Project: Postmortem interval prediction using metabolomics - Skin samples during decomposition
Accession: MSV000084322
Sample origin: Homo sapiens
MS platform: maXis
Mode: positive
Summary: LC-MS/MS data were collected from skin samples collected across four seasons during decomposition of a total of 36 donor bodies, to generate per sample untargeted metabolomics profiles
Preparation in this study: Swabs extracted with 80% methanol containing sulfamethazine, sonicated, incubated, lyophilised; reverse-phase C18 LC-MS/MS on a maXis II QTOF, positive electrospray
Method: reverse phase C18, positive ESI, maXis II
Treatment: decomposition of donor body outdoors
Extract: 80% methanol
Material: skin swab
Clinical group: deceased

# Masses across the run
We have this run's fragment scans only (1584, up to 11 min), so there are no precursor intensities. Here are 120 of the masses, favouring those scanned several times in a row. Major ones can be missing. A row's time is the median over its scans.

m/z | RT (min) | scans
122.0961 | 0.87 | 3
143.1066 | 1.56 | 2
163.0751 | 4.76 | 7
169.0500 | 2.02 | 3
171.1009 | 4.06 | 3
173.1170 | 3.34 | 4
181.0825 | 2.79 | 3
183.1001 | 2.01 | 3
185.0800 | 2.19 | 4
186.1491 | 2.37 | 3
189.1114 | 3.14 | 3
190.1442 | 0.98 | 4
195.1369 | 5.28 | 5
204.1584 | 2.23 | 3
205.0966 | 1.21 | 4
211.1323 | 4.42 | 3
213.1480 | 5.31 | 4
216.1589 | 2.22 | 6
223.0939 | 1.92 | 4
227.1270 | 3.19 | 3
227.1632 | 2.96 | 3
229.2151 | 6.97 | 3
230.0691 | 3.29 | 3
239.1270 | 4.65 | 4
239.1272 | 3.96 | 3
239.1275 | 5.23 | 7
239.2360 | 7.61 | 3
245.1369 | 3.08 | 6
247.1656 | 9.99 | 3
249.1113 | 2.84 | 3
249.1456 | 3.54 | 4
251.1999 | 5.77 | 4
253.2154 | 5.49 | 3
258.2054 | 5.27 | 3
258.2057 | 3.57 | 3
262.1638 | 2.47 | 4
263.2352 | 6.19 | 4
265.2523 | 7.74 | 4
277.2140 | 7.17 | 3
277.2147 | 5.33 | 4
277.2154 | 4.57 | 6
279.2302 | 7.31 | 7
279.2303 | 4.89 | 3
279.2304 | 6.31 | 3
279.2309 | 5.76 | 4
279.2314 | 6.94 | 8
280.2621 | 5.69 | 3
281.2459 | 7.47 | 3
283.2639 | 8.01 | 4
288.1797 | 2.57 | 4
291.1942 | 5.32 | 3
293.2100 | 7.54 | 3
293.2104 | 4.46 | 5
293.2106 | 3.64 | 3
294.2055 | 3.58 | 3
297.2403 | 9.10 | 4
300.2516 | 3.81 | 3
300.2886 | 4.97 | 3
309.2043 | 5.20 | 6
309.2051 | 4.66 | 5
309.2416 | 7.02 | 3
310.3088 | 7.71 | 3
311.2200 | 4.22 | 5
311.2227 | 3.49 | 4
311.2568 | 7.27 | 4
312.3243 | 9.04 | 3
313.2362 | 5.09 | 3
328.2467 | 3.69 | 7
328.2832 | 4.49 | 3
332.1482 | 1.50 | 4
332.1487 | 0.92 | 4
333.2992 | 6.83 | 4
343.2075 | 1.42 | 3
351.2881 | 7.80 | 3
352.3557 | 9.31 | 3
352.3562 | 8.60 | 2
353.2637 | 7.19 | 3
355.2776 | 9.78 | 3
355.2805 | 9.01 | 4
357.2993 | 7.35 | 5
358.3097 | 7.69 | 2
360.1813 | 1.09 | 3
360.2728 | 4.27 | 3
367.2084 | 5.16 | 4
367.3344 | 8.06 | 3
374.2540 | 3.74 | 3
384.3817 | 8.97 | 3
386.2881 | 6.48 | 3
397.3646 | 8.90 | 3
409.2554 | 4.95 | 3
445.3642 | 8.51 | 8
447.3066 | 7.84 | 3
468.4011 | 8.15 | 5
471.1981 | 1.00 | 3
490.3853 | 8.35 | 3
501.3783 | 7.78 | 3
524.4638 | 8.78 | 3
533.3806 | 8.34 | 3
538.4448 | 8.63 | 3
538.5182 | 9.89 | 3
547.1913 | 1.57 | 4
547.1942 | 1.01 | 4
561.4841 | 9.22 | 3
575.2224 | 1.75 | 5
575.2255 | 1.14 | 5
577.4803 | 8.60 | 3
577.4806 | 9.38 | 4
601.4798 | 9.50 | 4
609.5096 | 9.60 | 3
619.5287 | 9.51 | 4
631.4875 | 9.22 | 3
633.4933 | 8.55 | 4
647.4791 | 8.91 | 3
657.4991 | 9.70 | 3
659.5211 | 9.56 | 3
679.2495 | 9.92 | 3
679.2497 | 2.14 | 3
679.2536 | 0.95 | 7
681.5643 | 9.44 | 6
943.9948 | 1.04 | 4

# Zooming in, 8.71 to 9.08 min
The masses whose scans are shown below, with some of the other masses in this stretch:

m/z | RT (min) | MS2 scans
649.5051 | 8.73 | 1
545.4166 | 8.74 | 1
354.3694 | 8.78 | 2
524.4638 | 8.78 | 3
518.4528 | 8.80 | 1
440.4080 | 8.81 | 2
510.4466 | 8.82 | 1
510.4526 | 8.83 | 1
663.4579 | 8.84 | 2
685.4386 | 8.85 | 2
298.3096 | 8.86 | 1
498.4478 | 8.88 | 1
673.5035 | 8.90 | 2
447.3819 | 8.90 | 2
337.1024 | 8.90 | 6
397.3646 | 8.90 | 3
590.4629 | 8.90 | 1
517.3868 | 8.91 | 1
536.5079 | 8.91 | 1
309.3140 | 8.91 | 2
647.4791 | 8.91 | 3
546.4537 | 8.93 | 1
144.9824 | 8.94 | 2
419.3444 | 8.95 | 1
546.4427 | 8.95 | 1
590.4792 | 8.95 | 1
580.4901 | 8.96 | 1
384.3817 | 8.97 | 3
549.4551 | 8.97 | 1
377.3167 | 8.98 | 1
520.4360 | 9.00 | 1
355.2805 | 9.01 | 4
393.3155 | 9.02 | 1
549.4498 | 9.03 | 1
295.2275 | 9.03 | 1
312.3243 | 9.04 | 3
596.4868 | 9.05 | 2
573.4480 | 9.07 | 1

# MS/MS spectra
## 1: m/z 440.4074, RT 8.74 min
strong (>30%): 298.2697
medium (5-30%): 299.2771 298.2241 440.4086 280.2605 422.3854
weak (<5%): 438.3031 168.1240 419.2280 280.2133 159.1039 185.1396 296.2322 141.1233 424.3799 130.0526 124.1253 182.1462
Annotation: Best ion formula, uncertain: C27H54NO3+. A better scan would help confirm this. Some main peaks are unassigned, so the spectrum may be mixed.

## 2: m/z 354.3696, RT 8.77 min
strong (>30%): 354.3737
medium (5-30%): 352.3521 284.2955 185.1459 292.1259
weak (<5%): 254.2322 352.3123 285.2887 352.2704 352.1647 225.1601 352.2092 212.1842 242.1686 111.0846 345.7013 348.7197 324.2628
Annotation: Best ion formula, uncertain: C23H48NO+. A better scan would help confirm this.

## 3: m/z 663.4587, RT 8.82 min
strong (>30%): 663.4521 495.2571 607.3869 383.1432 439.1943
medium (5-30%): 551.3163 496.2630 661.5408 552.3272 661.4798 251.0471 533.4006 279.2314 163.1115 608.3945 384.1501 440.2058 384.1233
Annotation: Composition C42H64O4P+; not identified further. A better scan would help confirm this.

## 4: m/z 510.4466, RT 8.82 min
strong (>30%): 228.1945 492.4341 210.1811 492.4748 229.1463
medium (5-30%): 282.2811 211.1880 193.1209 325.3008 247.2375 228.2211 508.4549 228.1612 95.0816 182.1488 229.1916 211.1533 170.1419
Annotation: Best ion formula, uncertain: C31H60NO4+. A better scan would help confirm this.

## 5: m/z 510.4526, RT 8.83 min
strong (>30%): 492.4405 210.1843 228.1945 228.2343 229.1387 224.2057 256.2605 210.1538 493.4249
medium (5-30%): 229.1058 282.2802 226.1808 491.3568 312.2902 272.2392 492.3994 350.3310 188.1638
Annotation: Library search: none. Tentative formulas, best first: C31H60NO4+ 0.86. The first would be C31H59NO4 as [M+H]+. If C31H60NO4+: assigned product ions: 493.4249 C31H57O4+, 492.4405 C31H58NO3+, 312.2902 C19H38NO2+, 282.2802 C18H36NO+, 272.2392 C19H30N+, 228.2343 C14H30NO+, 228.1945 C13H26NO2+, 226.1808 C13H24NO2+, 210.1843 C13H24NO+, 188.1638 C10H22NO2+. Mass differences fit NH3 to 493.4249, H2O to 492.4405.

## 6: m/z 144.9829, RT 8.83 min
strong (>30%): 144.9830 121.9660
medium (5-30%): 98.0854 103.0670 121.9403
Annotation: Best ion formula, uncertain: C5H2N2NaS+.

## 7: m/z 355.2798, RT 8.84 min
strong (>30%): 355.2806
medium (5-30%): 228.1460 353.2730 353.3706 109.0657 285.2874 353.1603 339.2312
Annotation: Best ion formula, uncertain: C21H39O4+. A better scan would help confirm this.

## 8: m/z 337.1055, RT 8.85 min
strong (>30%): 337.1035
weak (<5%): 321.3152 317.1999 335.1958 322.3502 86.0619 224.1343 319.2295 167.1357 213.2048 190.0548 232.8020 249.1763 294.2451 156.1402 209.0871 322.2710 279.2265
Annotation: Best ion formula, uncertain: C18H18NaO5+. Another ion of the same compound would help confirm this.

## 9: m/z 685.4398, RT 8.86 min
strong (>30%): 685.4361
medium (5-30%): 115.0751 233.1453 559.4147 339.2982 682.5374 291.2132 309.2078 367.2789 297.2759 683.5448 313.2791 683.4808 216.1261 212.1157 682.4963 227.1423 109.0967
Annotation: Best ion formula, uncertain: C42H63NaO4P+. Another ion of the same compound would help confirm this.

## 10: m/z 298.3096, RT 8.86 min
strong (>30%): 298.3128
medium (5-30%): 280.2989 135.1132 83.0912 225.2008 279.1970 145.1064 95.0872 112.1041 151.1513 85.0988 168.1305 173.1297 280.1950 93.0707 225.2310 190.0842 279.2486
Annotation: Best ion formula, uncertain: C19H40NO+.

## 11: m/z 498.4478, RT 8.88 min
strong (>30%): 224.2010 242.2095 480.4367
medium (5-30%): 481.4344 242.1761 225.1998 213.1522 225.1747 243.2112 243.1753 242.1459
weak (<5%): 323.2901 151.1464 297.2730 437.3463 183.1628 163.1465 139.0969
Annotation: Best ion formula, uncertain: C30H60NO4+.
Peak formulas, by exact mass:
163.1465 C12H19+
224.2010 C14H26NO+
242.1761 C13H24NO3+
242.2095 C14H28NO2+
243.1753 C17H23O+
480.4367 C30H58NO3+ loss of H2O

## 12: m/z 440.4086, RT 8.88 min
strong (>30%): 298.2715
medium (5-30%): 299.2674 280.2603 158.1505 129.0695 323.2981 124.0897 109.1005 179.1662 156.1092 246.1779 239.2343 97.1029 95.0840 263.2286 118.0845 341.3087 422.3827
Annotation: Best ion formula, uncertain: C27H54NO3+.
Peak formulas, by exact mass:
95.0840 C7H11+
97.1029 C7H13+
109.1005 C8H13+
129.0695 C10H9+
298.2715 C18H36NO2+ loss of C9H18O
323.2981 C21H39O2+ loss of C6H15NO

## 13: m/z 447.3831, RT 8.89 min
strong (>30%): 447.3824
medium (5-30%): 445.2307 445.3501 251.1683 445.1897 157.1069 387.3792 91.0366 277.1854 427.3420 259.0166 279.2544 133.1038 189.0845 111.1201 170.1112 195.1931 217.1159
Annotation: Best ion formula, uncertain: C29H51O3+. A better scan would help confirm this.

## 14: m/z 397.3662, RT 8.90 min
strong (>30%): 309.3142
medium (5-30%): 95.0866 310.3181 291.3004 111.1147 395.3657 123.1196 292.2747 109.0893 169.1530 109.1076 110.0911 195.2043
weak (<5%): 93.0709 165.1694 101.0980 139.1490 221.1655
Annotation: Best ion formula, uncertain: C25H49O3+. Another ion of the same compound would help confirm this.
Peak formulas, by exact mass:
93.0709 C7H9+
95.0866 C7H11+
139.1490 C10H19+
309.3142 C21H41O+ loss of C4H8O2

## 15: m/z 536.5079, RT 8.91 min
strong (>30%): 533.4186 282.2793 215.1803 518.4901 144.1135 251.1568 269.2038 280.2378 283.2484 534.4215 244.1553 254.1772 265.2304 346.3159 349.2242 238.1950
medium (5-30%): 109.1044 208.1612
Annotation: Best ion formula, uncertain: C34H66NO3+. A better scan would help confirm this. Some main peaks are unassigned, so the spectrum may be mixed.

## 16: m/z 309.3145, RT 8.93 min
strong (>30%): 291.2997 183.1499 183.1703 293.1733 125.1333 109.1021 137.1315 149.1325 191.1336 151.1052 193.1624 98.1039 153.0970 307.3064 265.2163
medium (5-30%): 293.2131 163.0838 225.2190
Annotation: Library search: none. No formula scored well. Low-mass fragments fit 125.1333 C9H17+, 109.1021 C8H13+.

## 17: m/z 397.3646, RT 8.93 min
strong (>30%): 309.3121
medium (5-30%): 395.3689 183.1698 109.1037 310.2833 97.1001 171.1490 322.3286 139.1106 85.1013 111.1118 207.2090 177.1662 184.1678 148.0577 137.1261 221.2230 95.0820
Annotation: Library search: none. Tentative formulas, best first: C25H49O3+ 0.25. Low-mass fragments fit 97.1001 C7H13+, 85.1013 C6H13+.

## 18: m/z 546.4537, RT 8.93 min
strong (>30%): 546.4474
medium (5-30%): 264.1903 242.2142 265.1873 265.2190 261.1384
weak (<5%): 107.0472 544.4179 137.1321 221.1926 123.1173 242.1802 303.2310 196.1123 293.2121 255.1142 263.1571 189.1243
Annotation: Best ion formula, uncertain: C32H61NNaO4+. Another ion of the same compound would help confirm this.

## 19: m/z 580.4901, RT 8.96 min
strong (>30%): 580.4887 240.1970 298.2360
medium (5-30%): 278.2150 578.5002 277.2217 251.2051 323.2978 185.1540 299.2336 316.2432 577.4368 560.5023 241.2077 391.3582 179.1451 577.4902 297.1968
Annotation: Best ion formula, uncertain: C35H66NO5+. A better scan would help confirm this.
Peak formulas, by exact mass:
179.1451 C12H19O+
185.1540 C11H21O2+
240.1970 C14H26NO2+
298.2360 C17H32NO3+
323.2978 C21H39O2+
391.3582 C26H47O2+ loss of C9H19NO3
580.4887 precursor

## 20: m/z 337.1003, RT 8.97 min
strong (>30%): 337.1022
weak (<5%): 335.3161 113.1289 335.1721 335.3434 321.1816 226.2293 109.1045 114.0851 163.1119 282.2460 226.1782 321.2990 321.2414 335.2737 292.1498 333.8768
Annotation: Best ion formula, uncertain: C18H18NaO5+. Another ion of the same compound would help confirm this.

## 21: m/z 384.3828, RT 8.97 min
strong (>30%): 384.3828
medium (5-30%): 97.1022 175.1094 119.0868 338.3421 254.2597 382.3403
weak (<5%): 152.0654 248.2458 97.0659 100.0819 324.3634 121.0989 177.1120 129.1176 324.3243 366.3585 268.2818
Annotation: Best ion formula, uncertain: C24H50NO2+.

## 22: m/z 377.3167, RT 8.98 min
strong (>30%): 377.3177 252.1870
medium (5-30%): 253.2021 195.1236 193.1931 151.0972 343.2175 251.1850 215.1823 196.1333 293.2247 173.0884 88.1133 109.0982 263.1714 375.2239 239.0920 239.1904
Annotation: Best ion formula, uncertain: C28H41+. A better scan would help confirm this.

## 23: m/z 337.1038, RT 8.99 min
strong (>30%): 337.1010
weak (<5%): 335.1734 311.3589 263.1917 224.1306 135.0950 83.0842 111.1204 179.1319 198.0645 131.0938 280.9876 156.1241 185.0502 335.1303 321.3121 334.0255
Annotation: Composition C18H18NaO5+; not identified further. Another ion of the same compound would help confirm this.

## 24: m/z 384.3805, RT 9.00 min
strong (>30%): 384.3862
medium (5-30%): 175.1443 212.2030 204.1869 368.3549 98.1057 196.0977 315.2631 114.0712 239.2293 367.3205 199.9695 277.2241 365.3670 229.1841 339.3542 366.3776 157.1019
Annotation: Best ion formula, uncertain: C24H50NO2+. A better scan would help confirm this.

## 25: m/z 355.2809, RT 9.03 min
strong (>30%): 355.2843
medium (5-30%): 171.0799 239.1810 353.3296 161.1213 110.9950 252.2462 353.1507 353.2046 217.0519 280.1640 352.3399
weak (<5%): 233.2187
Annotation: Best ion formula, uncertain: C21H39O4+. A better scan would help confirm this.

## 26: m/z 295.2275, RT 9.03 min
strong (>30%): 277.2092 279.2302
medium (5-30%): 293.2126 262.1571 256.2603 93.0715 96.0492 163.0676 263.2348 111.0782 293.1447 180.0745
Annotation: Best ion formula, uncertain: C18H31O3+. A better scan would help confirm this.

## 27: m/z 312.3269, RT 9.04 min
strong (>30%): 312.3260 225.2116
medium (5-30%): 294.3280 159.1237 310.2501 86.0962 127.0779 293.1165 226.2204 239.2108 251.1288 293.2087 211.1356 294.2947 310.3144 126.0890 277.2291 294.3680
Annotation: Best ion formula, uncertain: C20H42NO+. A better scan would help confirm this. Some main peaks are unassigned, so the spectrum may be mixed.

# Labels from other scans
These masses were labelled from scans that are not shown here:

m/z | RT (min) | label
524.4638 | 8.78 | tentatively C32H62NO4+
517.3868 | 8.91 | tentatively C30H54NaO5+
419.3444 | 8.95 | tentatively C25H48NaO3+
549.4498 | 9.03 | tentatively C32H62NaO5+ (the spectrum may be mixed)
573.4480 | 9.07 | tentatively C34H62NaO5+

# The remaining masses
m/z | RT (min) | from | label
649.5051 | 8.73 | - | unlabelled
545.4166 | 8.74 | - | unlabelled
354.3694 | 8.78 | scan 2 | tentatively C23H48NO+
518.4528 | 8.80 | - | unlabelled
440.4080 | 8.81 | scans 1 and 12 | tentatively C27H54NO3+ (the spectrum may be mixed)
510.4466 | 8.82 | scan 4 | tentatively C31H60NO4+
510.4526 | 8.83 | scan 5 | unlabelled
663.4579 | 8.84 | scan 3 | probably C42H64O4P+
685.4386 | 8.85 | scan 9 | tentatively C42H63NaO4P+
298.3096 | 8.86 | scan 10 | tentatively C19H40NO+
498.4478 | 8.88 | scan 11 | tentatively C30H60NO4+
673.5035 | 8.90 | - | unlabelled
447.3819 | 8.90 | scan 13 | tentatively C29H51O3+
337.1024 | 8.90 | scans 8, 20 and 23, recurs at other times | tentatively C18H18NaO5+ (perhaps background, or a peak's tail)
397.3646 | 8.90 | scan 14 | tentatively C25H49O3+
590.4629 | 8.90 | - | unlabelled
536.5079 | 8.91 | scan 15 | tentatively C34H66NO3+ (the spectrum may be mixed)
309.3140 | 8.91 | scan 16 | unlabelled
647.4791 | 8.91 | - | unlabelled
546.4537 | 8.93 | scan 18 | tentatively C32H61NNaO4+
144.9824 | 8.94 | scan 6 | tentatively C5H2N2NaS+
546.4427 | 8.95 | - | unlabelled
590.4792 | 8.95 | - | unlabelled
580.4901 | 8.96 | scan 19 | tentatively C35H66NO5+
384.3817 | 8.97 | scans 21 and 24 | tentatively C24H50NO2+
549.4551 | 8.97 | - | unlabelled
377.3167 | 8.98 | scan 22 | tentatively C28H41+
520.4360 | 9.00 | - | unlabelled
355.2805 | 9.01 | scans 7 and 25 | tentatively C21H39O4+
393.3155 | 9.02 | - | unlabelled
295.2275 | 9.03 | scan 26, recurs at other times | tentatively C18H31O3+ (perhaps background, or a peak's tail)
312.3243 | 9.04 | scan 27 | tentatively C20H42NO+ (the spectrum may be mixed)
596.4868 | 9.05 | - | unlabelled